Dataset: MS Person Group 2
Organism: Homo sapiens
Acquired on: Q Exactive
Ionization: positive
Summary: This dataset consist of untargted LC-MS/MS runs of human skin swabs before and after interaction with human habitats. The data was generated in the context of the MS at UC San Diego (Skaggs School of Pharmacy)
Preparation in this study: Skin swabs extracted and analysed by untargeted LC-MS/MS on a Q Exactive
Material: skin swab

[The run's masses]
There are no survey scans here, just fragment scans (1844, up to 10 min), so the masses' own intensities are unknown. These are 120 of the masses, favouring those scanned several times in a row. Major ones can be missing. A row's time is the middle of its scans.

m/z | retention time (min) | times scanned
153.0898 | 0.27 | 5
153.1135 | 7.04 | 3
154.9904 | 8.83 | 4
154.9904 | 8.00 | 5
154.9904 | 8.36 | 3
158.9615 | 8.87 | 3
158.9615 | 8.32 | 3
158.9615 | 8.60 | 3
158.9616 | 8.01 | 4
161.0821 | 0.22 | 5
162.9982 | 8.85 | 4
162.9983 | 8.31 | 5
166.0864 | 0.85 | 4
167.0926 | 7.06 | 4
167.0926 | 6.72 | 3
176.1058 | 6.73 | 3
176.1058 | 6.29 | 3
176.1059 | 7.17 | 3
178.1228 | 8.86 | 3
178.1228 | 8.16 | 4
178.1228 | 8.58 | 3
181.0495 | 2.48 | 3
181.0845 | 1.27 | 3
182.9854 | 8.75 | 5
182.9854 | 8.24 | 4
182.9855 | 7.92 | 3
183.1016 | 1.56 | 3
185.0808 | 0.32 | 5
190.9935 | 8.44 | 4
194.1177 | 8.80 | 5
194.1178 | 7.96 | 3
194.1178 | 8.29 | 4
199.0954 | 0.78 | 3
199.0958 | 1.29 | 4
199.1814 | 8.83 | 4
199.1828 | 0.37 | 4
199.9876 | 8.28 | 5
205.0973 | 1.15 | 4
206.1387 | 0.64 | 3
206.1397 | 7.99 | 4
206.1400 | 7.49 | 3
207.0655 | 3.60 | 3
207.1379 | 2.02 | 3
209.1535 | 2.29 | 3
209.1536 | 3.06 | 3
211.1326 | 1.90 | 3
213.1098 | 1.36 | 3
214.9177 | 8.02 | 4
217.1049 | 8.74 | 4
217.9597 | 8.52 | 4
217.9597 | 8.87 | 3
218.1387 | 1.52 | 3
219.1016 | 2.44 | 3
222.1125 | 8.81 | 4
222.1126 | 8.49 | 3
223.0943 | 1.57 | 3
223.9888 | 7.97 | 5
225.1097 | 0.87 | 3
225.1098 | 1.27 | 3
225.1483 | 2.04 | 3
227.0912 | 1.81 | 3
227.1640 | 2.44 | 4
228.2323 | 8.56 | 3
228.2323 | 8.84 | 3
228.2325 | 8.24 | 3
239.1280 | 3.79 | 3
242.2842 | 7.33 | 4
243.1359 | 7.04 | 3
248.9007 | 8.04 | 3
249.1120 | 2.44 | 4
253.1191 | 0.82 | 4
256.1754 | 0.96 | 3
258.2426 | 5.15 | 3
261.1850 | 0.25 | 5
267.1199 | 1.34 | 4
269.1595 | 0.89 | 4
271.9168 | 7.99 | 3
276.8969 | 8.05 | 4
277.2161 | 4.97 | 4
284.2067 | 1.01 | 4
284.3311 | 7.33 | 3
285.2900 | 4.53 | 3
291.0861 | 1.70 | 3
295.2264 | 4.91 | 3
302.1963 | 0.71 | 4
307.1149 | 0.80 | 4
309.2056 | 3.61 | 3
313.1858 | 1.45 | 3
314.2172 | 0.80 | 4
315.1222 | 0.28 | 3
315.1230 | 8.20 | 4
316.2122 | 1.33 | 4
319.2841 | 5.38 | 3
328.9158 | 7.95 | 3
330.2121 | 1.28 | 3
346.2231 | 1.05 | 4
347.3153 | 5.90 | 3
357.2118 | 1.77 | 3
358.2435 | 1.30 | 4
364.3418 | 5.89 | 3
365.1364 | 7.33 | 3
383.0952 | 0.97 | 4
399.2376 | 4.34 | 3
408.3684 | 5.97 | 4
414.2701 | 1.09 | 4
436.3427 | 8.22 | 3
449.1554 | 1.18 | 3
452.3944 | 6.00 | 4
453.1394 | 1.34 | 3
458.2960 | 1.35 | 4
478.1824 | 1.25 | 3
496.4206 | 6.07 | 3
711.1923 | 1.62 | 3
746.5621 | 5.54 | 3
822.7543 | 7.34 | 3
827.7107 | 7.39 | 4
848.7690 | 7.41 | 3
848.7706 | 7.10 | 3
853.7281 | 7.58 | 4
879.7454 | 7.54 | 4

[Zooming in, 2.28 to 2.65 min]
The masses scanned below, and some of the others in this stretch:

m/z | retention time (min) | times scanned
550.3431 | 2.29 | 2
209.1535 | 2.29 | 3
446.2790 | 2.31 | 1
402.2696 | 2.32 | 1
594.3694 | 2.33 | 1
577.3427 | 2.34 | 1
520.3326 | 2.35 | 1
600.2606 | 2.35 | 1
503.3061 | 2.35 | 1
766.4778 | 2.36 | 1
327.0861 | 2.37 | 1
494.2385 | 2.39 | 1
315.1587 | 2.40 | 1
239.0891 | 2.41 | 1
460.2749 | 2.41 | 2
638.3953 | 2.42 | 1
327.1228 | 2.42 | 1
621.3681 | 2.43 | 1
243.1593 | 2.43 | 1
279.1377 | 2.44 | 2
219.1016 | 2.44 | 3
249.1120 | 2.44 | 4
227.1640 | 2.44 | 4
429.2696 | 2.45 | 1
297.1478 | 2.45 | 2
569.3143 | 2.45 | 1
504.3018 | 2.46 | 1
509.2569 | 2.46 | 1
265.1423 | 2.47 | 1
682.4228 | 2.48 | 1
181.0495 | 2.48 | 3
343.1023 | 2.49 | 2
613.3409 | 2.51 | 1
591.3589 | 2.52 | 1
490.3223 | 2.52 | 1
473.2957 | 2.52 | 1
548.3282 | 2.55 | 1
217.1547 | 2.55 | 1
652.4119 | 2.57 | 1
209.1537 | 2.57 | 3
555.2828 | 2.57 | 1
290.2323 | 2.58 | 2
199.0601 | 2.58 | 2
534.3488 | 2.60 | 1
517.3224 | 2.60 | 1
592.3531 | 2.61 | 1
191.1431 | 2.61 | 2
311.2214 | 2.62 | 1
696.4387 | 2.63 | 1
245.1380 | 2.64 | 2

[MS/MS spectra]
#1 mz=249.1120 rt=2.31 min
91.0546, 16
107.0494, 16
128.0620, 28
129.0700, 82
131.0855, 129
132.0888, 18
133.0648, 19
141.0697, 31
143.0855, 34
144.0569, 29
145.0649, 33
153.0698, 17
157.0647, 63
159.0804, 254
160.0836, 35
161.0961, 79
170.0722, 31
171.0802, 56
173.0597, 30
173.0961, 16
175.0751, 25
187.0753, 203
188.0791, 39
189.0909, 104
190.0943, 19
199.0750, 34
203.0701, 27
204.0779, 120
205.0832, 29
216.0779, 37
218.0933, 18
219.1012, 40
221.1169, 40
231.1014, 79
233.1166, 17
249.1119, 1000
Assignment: The ion is C14H17O4+. (p = 1.00).
Peak assignments:
249.1119 = precursor
231.1014 = C14H15O3+ (H2O lost)
221.1169 = C13H17O3+ (CO lost)
219.1012 = C13H15O3+ (CH2O lost)
216.0779 = C13H12O3+•
204.0779 = C12H12O3+•
203.0701 = C12H11O3+ (C2H6O lost)
199.0750 = C13H11O2+
189.0909 = C12H13O2+ (C2H4O2 lost)
187.0753 = C12H11O2+ (C2H6O2 lost)
175.0751 = C11H11O2+ (C3H6O2 lost)
173.0961 = C12H13O+ (C2H4O3 lost)
173.0597 = C11H9O2+ (C3H8O2 lost)
171.0802 = C12H11O+ (C2H6O3 lost)
170.0722 = C12H10O+•
161.0961 = C11H13O+ (C3H4O3 lost)
159.0804 = C11H11O+ (C3H6O3 lost)
157.0647 = C11H9O+ (C3H8O3 lost)
153.0698 = C12H9+
145.0649 = C10H9O+
144.0569 = C10H8O+•
143.0855 = C11H11+
141.0697 = C11H9+
133.0648 = C9H9O+
131.0855 = C10H11+
129.0700 = C10H9+
128.0620 = C10H8+•
107.0494 = C7H7O+
91.0546 = C7H7+

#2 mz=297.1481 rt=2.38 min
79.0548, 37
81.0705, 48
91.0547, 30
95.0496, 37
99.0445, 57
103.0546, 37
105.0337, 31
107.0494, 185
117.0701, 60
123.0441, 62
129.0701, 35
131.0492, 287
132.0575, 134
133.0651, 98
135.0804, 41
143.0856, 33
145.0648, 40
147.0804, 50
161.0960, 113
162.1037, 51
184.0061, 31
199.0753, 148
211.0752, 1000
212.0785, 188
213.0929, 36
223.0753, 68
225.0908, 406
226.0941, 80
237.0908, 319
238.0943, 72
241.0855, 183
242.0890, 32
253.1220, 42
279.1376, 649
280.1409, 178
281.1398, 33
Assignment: The ion is C19H21O3+. (p = 1.00).
Peak assignments:
279.1376 = C19H19O2+ (H2O lost)
253.1220 = C17H17O2+ (C2H4O lost)
241.0855 = C15H13O3+ (C4H8 lost)
237.0908 = C16H13O2+ (C3H8O lost)
225.0908 = C15H13O2+ (C4H8O lost)
223.0753 = C15H11O2+ (C4H10O lost)
211.0752 = C14H11O2+ (C5H10O lost)
199.0753 = C13H11O2+ (C6H10O lost)
161.0960 = C11H13O+
147.0804 = C10H11O+
145.0648 = C10H9O+
135.0804 = C9H11O+
133.0651 = C9H9O+
132.0575 = C9H8O+•
131.0492 = C9H7O+
123.0441 = C7H7O2+
117.0701 = C9H9+
107.0494 = C7H7O+
99.0445 = C5H7O2+
81.0705 = C6H9+

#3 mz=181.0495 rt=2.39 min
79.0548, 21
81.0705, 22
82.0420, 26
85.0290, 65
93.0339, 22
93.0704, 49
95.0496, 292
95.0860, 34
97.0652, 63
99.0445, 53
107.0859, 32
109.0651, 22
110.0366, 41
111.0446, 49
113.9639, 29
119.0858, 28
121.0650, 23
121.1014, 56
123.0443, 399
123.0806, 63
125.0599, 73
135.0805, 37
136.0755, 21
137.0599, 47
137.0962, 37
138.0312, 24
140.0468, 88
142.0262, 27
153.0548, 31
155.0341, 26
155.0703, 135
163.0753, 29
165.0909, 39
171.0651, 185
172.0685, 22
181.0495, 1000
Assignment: The ion is C9H9O4+. Possibly formed in the source. (p = 1.00).
Peak assignments:
181.0495 = precursor
155.0341 = C7H7O4+ (C2H2 lost)
153.0548 = C8H9O3+ (CO lost)
140.0468 = C7H8O3+•
137.0599 = C8H9O2+ (CO2 lost)
125.0599 = C7H9O2+ (C2O2 lost)
123.0443 = C7H7O2+ (C2H2O2 lost)
111.0446 = C6H7O2+ (C3H2O2 lost)
110.0366 = C6H6O2+•
109.0651 = C7H9O+ (C2O3 lost)
99.0445 = C5H7O2+ (C4H2O2 lost)
97.0652 = C6H9O+ (C3O3 lost)
95.0496 = C6H7O+ (C3H2O3 lost)
93.0704 = C7H9+ (C2O4 lost)
93.0339 = C6H5O+ (C3H4O3 lost)
85.0290 = C4H5O2+ (C5H4O2 lost)
81.0705 = C6H9+ (C3O4 lost)
79.0548 = C6H7+

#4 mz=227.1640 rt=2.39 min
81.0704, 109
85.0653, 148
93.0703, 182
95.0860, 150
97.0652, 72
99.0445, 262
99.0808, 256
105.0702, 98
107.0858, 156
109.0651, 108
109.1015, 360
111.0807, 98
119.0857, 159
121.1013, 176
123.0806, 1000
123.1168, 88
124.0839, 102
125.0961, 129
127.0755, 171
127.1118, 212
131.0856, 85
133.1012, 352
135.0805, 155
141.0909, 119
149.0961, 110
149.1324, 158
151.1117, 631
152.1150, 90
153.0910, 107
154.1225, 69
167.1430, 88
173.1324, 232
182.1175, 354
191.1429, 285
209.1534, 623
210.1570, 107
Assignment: Likely formula C13H22O3 ([M+H]+, ion C13H23O3+). (p = 0.89).
Structure candidates for C13H22O3 [M+H]+, most likely first:
6,6-dimethyl-2,5,10-undecanetrione, CC(=O)CCCC(C)(C)C(=O)CCC(C)=O, p=0.17
not listed, p=0.83
Peak assignments:
209.1534 = C13H21O2+ (H2O lost)
191.1429 = C13H19O+ (2 H2O lost)
173.1324 = C13H17+ (3 H2O lost)
167.1430 = C11H19O+ (C2H4O2 lost)
153.0910 = C9H13O2+ (C4H10O lost)
151.1117 = C10H15O+ (C3H8O2 lost)
149.1324 = C11H17+ (C2H6O3 lost)
149.0961 = C10H13O+
141.0909 = C8H13O2+ (C5H10O lost)
131.0856 = C10H11+
127.1118 = C8H15O+
127.0755 = C7H11O2+
125.0961 = C8H13O+
123.1168 = C9H15+
123.0806 = C8H11O+
121.1013 = C9H13+
119.0857 = C9H11+
111.0807 = C7H11O+
109.1015 = C8H13+
109.0651 = C7H9O+
107.0858 = C8H11+
105.0702 = C8H9+
99.0808 = C6H11O+
99.0445 = C5H7O2+
97.0652 = C6H9O+
95.0860 = C7H11+
93.0703 = C7H9+
85.0653 = C5H9O+
81.0704 = C6H9+

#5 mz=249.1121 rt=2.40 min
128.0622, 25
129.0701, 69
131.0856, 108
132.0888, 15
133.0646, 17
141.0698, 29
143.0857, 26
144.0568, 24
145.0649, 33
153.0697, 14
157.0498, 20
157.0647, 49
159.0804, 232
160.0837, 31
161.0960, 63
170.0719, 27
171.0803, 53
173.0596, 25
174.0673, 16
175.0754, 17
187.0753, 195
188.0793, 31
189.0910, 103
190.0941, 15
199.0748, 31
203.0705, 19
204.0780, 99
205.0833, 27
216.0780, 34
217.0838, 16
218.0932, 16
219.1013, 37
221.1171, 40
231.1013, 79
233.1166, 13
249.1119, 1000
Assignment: The ion is C14H17O4+. Possibly formed in the source. (p = 1.00).
Peak assignments:
249.1119 = precursor
231.1013 = C14H15O3+ (H2O lost)
221.1171 = C13H17O3+ (CO lost)
219.1013 = C13H15O3+ (CH2O lost)
216.0780 = C13H12O3+•
204.0780 = C12H12O3+•
203.0705 = C12H11O3+ (C2H6O lost)
199.0748 = C13H11O2+
189.0910 = C12H13O2+ (C2H4O2 lost)
187.0753 = C12H11O2+ (C2H6O2 lost)
175.0754 = C11H11O2+ (C3H6O2 lost)
173.0596 = C11H9O2+ (C3H8O2 lost)
171.0803 = C12H11O+ (C2H6O3 lost)
170.0719 = C12H10O+•
161.0960 = C11H13O+ (C3H4O3 lost)
159.0804 = C11H11O+ (C3H6O3 lost)
157.0647 = C11H9O+ (C3H8O3 lost)
157.0498 = C7H9O4+ (C7H8 lost)
153.0697 = C12H9+
145.0649 = C10H9O+
144.0568 = C10H8O+•
143.0857 = C11H11+
141.0698 = C11H9+
133.0646 = C9H9O+
131.0856 = C10H11+
129.0701 = C10H9+
128.0622 = C10H8+•

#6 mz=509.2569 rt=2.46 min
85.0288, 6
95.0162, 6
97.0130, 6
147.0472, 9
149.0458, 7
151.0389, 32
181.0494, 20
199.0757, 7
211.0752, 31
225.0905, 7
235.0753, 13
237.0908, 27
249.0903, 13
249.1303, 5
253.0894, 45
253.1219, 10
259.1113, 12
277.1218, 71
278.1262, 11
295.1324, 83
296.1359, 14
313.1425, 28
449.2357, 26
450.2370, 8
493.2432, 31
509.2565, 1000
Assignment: Losses from the precursor: C2H4O2 to 449.2357. By mass alone: 149.0458 C6H5N4O+, 85.0288 C4H5O2+. Formula: undetermined. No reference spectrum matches.

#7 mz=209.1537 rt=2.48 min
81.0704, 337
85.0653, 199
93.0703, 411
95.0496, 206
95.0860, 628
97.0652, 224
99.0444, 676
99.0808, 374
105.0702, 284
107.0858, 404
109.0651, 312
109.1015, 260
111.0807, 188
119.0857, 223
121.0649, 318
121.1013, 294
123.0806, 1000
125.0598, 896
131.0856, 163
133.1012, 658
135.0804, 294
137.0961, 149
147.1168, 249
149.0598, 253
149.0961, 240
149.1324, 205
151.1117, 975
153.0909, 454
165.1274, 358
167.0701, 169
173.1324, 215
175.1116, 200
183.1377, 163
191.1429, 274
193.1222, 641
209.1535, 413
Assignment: The ion is C13H21O2+. (p = 1.00).
Peak assignments:
209.1535 = precursor
193.1222 = C12H17O2+ (CH4 lost)
191.1429 = C13H19O+ (H2O lost)
183.1377 = C11H19O2+ (C2H2 lost)
175.1116 = C12H15O+
173.1324 = C13H17+ (2 H2O lost)
165.1274 = C11H17O+ (C2H4O lost)
153.0909 = C9H13O2+ (C4H8 lost)
151.1117 = C10H15O+ (C3H6O lost)
149.1324 = C11H17+ (C2H4O2 lost)
149.0961 = C10H13O+ (C3H8O lost)
147.1168 = C11H15+ (C2H6O2 lost)
137.0961 = C9H13O+ (C4H8O lost)
135.0804 = C9H11O+ (C4H10O lost)
131.0856 = C10H11+
125.0598 = C7H9O2+ (C6H12 lost)
123.0806 = C8H11O+ (C5H10O lost)
121.1013 = C9H13+ (C4H8O2 lost)
121.0649 = C8H9O+ (C5H12O lost)
119.0857 = C9H11+ (C4H10O2 lost)
111.0807 = C7H11O+ (C6H10O lost)
109.1015 = C8H13+
109.0651 = C7H9O+
107.0858 = C8H11+
105.0702 = C8H9+
99.0808 = C6H11O+
99.0444 = C5H7O2+
97.0652 = C6H9O+
95.0860 = C7H11+
95.0496 = C6H7O+
93.0703 = C7H9+
85.0653 = C5H9O+
81.0704 = C6H9+

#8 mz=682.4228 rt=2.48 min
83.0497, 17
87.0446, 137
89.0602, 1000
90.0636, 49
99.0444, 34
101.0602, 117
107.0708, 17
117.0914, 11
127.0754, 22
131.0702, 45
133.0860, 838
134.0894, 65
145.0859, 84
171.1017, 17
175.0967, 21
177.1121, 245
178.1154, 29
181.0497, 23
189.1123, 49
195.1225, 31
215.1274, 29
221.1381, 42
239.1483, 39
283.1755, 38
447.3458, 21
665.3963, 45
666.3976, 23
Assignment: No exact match. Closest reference: HO-PEG14-OH, OCCOCCOCCOCCOCCOCCOCCOCCOCCOCCOCCOCCOCCOCCO ([M+NH4]+ 652.4114), shifted by +30.0106 (+CH2O). Likely C29H60O16, observed as [M+NH4]+. The formula is firmer than the structure.
Peak assignments:
665.3963 = C29H61O16+ (NH3 lost)
221.1381 = C10H21O5+
177.1121 = C8H17O4+
175.0967 = C8H15O4+
131.0702 = C6H11O3+
117.0914 = C6H13O2+
89.0602 = C4H9O2+
87.0446 = C4H7O2+

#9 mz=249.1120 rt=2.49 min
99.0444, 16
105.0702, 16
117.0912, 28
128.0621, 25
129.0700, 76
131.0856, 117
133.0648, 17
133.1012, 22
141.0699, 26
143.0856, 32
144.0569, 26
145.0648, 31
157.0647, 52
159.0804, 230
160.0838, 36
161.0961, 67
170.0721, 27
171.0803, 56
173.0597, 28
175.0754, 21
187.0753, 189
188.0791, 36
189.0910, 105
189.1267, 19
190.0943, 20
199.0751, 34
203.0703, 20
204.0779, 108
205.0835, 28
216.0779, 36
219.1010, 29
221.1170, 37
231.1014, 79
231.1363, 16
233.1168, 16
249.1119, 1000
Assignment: The ion is C14H17O4+. (p = 1.00).
Peak assignments:
249.1119 = precursor
231.1014 = C14H15O3+ (H2O lost)
221.1170 = C13H17O3+ (CO lost)
219.1010 = C13H15O3+ (CH2O lost)
216.0779 = C13H12O3+•
204.0779 = C12H12O3+•
203.0703 = C12H11O3+ (C2H6O lost)
199.0751 = C13H11O2+
189.0910 = C12H13O2+ (C2H4O2 lost)
187.0753 = C12H11O2+ (C2H6O2 lost)
175.0754 = C11H11O2+ (C3H6O2 lost)
173.0597 = C11H9O2+ (C3H8O2 lost)
171.0803 = C12H11O+ (C2H6O3 lost)
170.0721 = C12H10O+•
161.0961 = C11H13O+ (C3H4O3 lost)
159.0804 = C11H11O+ (C3H6O3 lost)
157.0647 = C11H9O+ (C3H8O3 lost)
145.0648 = C10H9O+
144.0569 = C10H8O+•
143.0856 = C11H11+
141.0699 = C11H9+
133.0648 = C9H9O+
131.0856 = C10H11+
129.0700 = C10H9+
128.0621 = C10H8+•
117.0912 = C6H13O2+
105.0702 = C8H9+
99.0444 = C5H7O2+

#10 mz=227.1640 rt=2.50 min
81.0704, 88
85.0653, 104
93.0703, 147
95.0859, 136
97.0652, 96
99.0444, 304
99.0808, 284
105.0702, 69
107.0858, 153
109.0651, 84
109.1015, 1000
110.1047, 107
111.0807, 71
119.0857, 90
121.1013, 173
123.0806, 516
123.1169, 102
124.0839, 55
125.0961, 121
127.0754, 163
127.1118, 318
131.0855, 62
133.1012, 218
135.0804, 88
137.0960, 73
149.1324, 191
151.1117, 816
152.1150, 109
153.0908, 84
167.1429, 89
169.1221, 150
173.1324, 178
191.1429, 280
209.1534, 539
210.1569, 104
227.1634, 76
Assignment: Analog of 7-methylidene-10-oxo-4-propan-2-ylundec-5-enoic acid (C=C(C=CC(CCC(=O)O)C(C)C)CCC(C)=O); mass difference -26.0157, -C2H2. Formula C13H22O3, [M+H]+. The scaffold is a hypothesis.
Peak assignments:
227.1634 = precursor
209.1534 = C13H21O2+ (H2O lost)
191.1429 = C13H19O+ (2 H2O lost)
173.1324 = C13H17+ (3 H2O lost)
169.1221 = C10H17O2+ (C3H6O lost)
167.1429 = C11H19O+ (C2H4O2 lost)
153.0908 = C9H13O2+ (C4H10O lost)
151.1117 = C10H15O+ (C3H8O2 lost)
149.1324 = C11H17+ (C2H6O3 lost)
137.0960 = C9H13O+ (C4H10O2 lost)
131.0855 = C10H11+
127.1118 = C8H15O+
127.0754 = C7H11O2+
123.1169 = C9H15+
123.0806 = C8H11O+
121.1013 = C9H13+
119.0857 = C9H11+
111.0807 = C7H11O+
109.1015 = C8H13+
109.0651 = C7H9O+
107.0858 = C8H11+
105.0702 = C8H9+
99.0444 = C5H7O2+
97.0652 = C6H9O+
95.0859 = C7H11+
93.0703 = C7H9+
85.0653 = C5H9O+
81.0704 = C6H9+

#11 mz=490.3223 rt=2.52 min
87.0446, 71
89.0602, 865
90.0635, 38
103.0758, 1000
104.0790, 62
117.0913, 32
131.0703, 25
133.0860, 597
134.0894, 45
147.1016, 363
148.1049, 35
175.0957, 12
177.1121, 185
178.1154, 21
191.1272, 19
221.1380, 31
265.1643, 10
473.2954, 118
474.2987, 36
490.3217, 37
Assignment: [M+NH4]+ of C21H44O11, probably COCCOCCOCCOCCOCCOCCOCCOCCOCCOCCO. (p = 0.75). Class: Organooxygen compounds.
Structure candidates for C21H44O11 [M+NH4]+, most likely first:
COCCOCCOCCOCCOCCOCCOCCOCCOCCOCCO, p=0.75
not listed, p=0.25
Peak assignments:
490.3217 = precursor
473.2954 = C21H45O11+ (NH3 lost)
177.1121 = C8H17O4+
147.1016 = C7H15O3+
103.0758 = C5H11O2+
89.0602 = C4H9O2+
87.0446 = C4H7O2+

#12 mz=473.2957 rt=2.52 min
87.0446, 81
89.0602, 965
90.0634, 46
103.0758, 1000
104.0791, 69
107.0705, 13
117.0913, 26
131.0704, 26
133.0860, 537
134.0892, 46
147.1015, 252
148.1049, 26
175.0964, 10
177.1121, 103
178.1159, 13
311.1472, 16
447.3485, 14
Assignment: Comes out with scan 11, and the two masses fit one molecule, C21H44O11, as [M+NH4]+ there and [M+H]+ here. That would make the ion C21H45O11+.
Peak assignments:
177.1121 = C8H17O4+
147.1015 = C7H15O3+
103.0758 = C5H11O2+
89.0602 = C4H9O2+
87.0446 = C4H7O2+

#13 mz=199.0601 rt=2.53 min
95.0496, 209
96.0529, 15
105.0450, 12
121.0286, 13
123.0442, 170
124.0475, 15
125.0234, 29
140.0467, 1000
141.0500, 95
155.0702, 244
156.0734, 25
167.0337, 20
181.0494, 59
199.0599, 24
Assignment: [M+H]+, C9H10O5, COc1cc(C(=O)O)cc(OC)c1O, Syringic acid [level 2].
Peak assignments:
199.0599 = precursor
181.0494 = C9H9O4+ (H2O lost)
167.0337 = C8H7O4+ (CH4O lost)
155.0702 = C8H11O3+ (CO2 lost)
140.0467 = C7H8O3+•
125.0234 = C6H5O3+ (C3H6O2 lost)
123.0442 = C7H7O2+ (C2H4O3 lost)
121.0286 = C7H5O2+ (C2H6O3 lost)
95.0496 = C6H7O+

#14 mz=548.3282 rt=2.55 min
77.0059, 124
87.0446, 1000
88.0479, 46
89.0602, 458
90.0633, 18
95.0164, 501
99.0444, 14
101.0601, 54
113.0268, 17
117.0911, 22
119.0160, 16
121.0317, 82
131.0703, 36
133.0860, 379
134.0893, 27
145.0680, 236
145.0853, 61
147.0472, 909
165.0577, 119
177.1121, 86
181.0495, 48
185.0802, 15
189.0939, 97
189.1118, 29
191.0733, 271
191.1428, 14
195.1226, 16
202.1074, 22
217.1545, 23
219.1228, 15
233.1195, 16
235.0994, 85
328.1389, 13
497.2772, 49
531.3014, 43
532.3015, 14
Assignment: By mass alone: 101.0601 C5H9O2+, 89.0602 C4H9O2+, 87.0446 C4H7O2+. Formula: undetermined. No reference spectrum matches.

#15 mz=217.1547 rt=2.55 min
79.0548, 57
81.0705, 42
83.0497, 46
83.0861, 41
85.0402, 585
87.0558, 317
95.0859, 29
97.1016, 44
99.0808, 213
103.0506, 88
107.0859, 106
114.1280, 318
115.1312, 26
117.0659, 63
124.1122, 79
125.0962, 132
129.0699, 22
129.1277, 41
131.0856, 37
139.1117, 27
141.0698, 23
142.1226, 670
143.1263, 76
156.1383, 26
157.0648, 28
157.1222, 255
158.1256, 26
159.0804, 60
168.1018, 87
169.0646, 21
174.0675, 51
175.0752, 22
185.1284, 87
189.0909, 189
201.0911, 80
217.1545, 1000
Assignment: Ion formula probably C10H21N2O3+. (p = 0.81).
Peak assignments:
217.1545 = precursor
185.1284 = C9H17N2O2+ (CH4O lost)
168.1018 = C9H14NO2+
157.1222 = C9H17O2+ (CH4N2O lost)
142.1226 = C8H16NO+ (C2H5NO2 lost)
139.1117 = C9H15O+ (CH6N2O2 lost)
129.1277 = C8H17O+ (C2H4N2O2 lost)
125.0962 = C8H13O+ (C2H8N2O2 lost)
124.1122 = C8H14N+ (C2H7NO3 lost)
117.0659 = C4H9N2O2+
114.1280 = C7H16N+
107.0859 = C8H11+
103.0506 = C3H7N2O2+
99.0808 = C6H11O+
97.1016 = C7H13+
95.0859 = C7H11+
87.0558 = C3H7N2O+
85.0402 = C3H5N2O+
83.0861 = C6H11+
83.0497 = C5H7O+
81.0705 = C6H9+
79.0548 = C6H7+

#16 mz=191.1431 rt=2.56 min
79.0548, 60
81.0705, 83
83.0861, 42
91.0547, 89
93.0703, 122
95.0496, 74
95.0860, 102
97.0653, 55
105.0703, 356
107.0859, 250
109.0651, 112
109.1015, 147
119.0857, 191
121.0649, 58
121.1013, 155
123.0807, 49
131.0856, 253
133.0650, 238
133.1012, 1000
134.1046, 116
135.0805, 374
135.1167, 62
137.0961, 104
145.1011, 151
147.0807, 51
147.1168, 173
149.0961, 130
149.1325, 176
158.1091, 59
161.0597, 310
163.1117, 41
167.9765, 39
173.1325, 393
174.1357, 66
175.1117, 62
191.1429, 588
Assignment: The ion is C13H19O+. (p = 1.00).
Peak assignments:
191.1429 = precursor
175.1117 = C12H15O+ (CH4 lost)
173.1325 = C13H17+ (H2O lost)
163.1117 = C11H15O+ (C2H4 lost)
149.1325 = C11H17+ (C2H2O lost)
149.0961 = C10H13O+ (C3H6 lost)
147.1168 = C11H15+ (C2H4O lost)
147.0807 = C10H11O+ (C3H8 lost)
145.1011 = C11H13+ (C2H6O lost)
137.0961 = C9H13O+ (C4H6 lost)
135.1167 = C10H15+ (C3H4O lost)
135.0805 = C9H11O+ (C4H8 lost)
133.0650 = C9H9O+ (C4H10 lost)
131.0856 = C10H11+ (C3H8O lost)
123.0807 = C8H11O+ (C5H8 lost)
121.1013 = C9H13+ (C4H6O lost)
121.0649 = C8H9O+ (C5H10 lost)
119.0857 = C9H11+ (C4H8O lost)
109.1015 = C8H13+ (C5H6O lost)
109.0651 = C7H9O+ (C6H10 lost)
107.0859 = C8H11+ (C5H8O lost)
105.0703 = C8H9+ (C5H10O lost)
97.0653 = C6H9O+ (C7H10 lost)
95.0860 = C7H11+ (C6H8O lost)
95.0496 = C6H7O+ (C7H12 lost)
93.0703 = C7H9+ (C6H10O lost)
91.0547 = C7H7+
83.0861 = C6H11+
81.0705 = C6H9+
79.0548 = C6H7+

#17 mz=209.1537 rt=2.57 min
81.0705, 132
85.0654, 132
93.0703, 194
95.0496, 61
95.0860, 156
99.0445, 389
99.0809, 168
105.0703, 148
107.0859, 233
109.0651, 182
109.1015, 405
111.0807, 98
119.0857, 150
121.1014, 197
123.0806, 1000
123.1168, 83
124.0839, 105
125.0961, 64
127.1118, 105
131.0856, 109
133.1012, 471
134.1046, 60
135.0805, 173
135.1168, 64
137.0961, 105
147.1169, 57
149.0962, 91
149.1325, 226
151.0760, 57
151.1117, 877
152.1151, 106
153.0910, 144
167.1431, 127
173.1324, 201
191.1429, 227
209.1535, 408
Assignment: The ion is C13H21O2+. (p = 1.00).
Peak assignments:
209.1535 = precursor
191.1429 = C13H19O+ (H2O lost)
173.1324 = C13H17+ (2 H2O lost)
167.1431 = C11H19O+ (C2H2O lost)
153.0910 = C9H13O2+ (C4H8 lost)
151.1117 = C10H15O+ (C3H6O lost)
151.0760 = C9H11O2+ (C4H10 lost)
149.1325 = C11H17+ (C2H4O2 lost)
149.0962 = C10H13O+ (C3H8O lost)
147.1169 = C11H15+ (C2H6O2 lost)
137.0961 = C9H13O+ (C4H8O lost)
135.1168 = C10H15+ (C3H6O2 lost)
135.0805 = C9H11O+ (C4H10O lost)
131.0856 = C10H11+
127.1118 = C8H15O+ (C5H6O lost)
125.0961 = C8H13O+ (C5H8O lost)
123.1168 = C9H15+ (C4H6O2 lost)
123.0806 = C8H11O+ (C5H10O lost)
121.1014 = C9H13+ (C4H8O2 lost)
119.0857 = C9H11+ (C4H10O2 lost)
111.0807 = C7H11O+ (C6H10O lost)
109.1015 = C8H13+
109.0651 = C7H9O+
107.0859 = C8H11+
105.0703 = C8H9+
99.0809 = C6H11O+
99.0445 = C5H7O2+
95.0860 = C7H11+
95.0496 = C6H7O+
93.0703 = C7H9+
85.0654 = C5H9O+
81.0705 = C6H9+

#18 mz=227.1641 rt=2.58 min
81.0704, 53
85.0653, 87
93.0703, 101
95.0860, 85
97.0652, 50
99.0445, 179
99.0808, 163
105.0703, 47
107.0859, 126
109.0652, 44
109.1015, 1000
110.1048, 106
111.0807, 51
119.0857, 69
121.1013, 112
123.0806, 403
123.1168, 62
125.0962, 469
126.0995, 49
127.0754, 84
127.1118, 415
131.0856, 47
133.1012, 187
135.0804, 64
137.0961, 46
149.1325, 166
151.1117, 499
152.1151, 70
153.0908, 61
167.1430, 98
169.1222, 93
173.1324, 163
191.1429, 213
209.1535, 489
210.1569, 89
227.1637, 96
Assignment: The ion is C13H23O3+. (p = 1.00).
Peak assignments:
227.1637 = precursor
209.1535 = C13H21O2+ (H2O lost)
191.1429 = C13H19O+ (2 H2O lost)
173.1324 = C13H17+ (3 H2O lost)
169.1222 = C10H17O2+ (C3H6O lost)
167.1430 = C11H19O+ (C2H4O2 lost)
153.0908 = C9H13O2+ (C4H10O lost)
151.1117 = C10H15O+ (C3H8O2 lost)
149.1325 = C11H17+ (C2H6O3 lost)
137.0961 = C9H13O+ (C4H10O2 lost)
131.0856 = C10H11+
127.1118 = C8H15O+
127.0754 = C7H11O2+
125.0962 = C8H13O+
123.1168 = C9H15+
123.0806 = C8H11O+
121.1013 = C9H13+
119.0857 = C9H11+
111.0807 = C7H11O+
109.1015 = C8H13+
109.0652 = C7H9O+
107.0859 = C8H11+
105.0703 = C8H9+
99.0808 = C6H11O+
99.0445 = C5H7O2+
97.0652 = C6H9O+
95.0860 = C7H11+
93.0703 = C7H9+
85.0653 = C5H9O+
81.0704 = C6H9+

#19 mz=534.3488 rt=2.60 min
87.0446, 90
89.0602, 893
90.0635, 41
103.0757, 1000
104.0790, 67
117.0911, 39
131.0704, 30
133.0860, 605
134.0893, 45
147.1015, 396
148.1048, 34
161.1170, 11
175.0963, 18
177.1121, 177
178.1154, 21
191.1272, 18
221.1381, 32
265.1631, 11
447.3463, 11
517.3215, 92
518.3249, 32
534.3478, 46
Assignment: [M+NH4]+ of C23H48O12, probably COCCOCCOCCOCCOCCOCCOCCOCCOCCOCCOCCO. (p = 0.77).
Structure candidates for C23H48O12 [M+NH4]+, most likely first:
COCCOCCOCCOCCOCCOCCOCCOCCOCCOCCOCCO, p=0.77
not listed, p=0.23
Peak assignments:
534.3478 = precursor
517.3215 = C23H49O12+ (NH3 lost)
177.1121 = C8H17O4+
147.1015 = C7H15O3+
103.0757 = C5H11O2+
89.0602 = C4H9O2+
87.0446 = C4H7O2+

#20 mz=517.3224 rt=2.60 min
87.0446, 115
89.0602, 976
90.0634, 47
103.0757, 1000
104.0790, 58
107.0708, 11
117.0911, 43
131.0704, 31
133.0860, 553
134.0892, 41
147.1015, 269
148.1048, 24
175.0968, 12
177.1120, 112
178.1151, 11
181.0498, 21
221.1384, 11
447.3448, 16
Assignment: Appears at about the same time as scan 19, and the two masses fit one molecule, C23H48O12, as [M+NH4]+ there and [M+H]+ here. The ion is then C23H49O12+.
Peak assignments:
177.1120 = C8H17O4+
147.1015 = C7H15O3+
117.0911 = C6H13O2+
103.0757 = C5H11O2+
89.0602 = C4H9O2+
87.0446 = C4H7O2+

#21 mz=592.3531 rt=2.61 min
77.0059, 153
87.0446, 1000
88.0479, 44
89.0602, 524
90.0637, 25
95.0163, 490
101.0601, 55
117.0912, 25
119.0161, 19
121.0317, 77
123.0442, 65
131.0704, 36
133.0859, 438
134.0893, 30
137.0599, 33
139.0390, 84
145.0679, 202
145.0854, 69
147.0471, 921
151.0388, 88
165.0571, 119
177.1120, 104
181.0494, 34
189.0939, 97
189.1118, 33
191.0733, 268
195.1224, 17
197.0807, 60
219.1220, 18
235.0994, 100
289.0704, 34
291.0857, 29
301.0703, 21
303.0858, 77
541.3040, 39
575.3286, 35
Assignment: By mass alone: 139.0390 C7H7O3+, 123.0442 C7H7O2+, 101.0601 C5H9O2+, 89.0602 C4H9O2+, 87.0446 C4H7O2+. Formula: undetermined. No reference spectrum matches.

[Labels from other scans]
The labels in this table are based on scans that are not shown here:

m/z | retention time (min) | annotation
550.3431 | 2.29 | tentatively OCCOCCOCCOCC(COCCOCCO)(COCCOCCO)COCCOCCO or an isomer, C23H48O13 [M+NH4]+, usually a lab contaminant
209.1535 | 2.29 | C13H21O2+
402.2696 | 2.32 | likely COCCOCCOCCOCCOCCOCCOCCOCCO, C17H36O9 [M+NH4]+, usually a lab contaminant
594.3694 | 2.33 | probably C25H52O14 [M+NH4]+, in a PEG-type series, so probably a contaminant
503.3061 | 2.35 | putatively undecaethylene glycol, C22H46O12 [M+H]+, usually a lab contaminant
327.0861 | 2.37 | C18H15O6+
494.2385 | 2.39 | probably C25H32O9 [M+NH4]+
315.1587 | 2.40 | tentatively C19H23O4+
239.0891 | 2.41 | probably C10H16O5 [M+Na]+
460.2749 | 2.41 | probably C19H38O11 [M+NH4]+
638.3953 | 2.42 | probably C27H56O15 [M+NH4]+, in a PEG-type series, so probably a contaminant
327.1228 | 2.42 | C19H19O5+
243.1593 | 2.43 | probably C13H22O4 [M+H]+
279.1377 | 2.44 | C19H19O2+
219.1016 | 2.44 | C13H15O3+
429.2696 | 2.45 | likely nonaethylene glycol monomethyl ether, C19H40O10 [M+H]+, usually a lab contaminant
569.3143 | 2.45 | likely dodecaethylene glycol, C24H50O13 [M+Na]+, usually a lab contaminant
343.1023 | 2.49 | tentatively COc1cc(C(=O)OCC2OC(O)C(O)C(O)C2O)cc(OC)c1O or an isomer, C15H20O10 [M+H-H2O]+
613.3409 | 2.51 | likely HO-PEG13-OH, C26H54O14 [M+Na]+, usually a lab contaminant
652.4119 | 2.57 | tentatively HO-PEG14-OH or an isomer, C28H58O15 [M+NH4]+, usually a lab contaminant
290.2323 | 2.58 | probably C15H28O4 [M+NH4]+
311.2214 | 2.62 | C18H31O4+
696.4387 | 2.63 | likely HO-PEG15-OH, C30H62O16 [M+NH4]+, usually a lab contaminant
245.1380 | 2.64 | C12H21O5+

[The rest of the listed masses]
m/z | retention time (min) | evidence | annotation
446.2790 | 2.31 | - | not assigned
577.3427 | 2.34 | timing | probably [M+H]+ of the molecule that gives 594.3694 (C25H52O14), in a PEG-type series, so probably a contaminant
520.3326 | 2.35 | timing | probably [M+NH4]+ of the molecule that gives 503.3061 (putatively undecaethylene glycol), usually a lab contaminant
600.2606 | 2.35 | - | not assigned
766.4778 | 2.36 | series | probably an ethoxylated polymer, in a series with steps of C2H4O
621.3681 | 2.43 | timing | probably [M+H]+ of the molecule that gives 638.3953 (C27H56O15), in a PEG-type series, so probably a contaminant
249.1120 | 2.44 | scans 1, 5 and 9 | C14H17O4+
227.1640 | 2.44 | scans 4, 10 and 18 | probably C13H22O3 [M+H]+
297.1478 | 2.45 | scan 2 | C19H21O3+
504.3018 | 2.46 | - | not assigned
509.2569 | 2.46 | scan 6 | not assigned
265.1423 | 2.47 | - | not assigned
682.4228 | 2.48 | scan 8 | probably C29H60O16 [M+NH4]+, in a PEG-type series, so probably a contaminant
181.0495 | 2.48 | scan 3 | C9H9O4+
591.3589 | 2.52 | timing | probably [M+H]+ of the molecule that gives 613.3409 (likely HO-PEG13-OH), usually a lab contaminant
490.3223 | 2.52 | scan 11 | likely COCCOCCOCCOCCOCCOCCOCCOCCOCCOCCO, C21H44O11 [M+NH4]+, usually a lab contaminant
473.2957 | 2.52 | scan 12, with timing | probably [M+H]+ of the molecule that gives 490.3223 (likely COCCOCCOCCOCCOCCOCCOCCOCCOCCOCCO), usually a lab contaminant
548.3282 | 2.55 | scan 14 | not assigned
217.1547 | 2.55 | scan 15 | tentatively C10H21N2O3+
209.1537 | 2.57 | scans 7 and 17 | C13H21O2+
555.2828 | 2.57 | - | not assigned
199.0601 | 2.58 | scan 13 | putatively Syringic acid, C9H10O5 [M+H]+
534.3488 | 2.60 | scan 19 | likely COCCOCCOCCOCCOCCOCCOCCOCCOCCOCCOCCO, C23H48O12 [M+NH4]+, usually a lab contaminant
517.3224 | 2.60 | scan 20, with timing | probably [M+H]+ of the molecule that gives 534.3488 (likely COCCOCCOCCOCCOCCOCCOCCOCCOCCOCCOCCO), usually a lab contaminant
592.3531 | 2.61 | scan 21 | not assigned
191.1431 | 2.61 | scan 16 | C13H19O+

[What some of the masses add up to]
- At 2.33 min, 2 masses probably come from one molecule, C25H52O14, in a PEG-type series, so probably a contaminant: 594.3694 [M+NH4]+ and 577.3427 [M+H]+.
- At 2.35 min, 2 masses probably come from one molecule, putatively undecaethylene glycol (C22H46O12), usually a lab contaminant: 503.3061 [M+H]+ and 520.3326 [M+NH4]+.
- At 2.42 min, 2 masses probably come from one molecule, C27H56O15, in a PEG-type series, so probably a contaminant: 638.3953 [M+NH4]+ and 621.3681 [M+H]+.
- At 2.51 min, 2 masses probably come from one molecule, likely HO-PEG13-OH (C26H54O14), usually a lab contaminant: 613.3409 [M+Na]+ and 591.3589 [M+H]+.
- At 2.52 min, 2 masses probably come from one molecule, likely COCCOCCOCCOCCOCCOCCOCCOCCOCCOCCO (C21H44O11), usually a lab contaminant: 490.3223 [M+NH4]+ and 473.2957 [M+H]+.
- At 2.60 min, 2 masses probably come from one molecule, likely COCCOCCOCCOCCOCCOCCOCCOCCOCCOCCOCCO (C23H48O12), usually a lab contaminant: 534.3488 [M+NH4]+ and 517.3224 [M+H]+.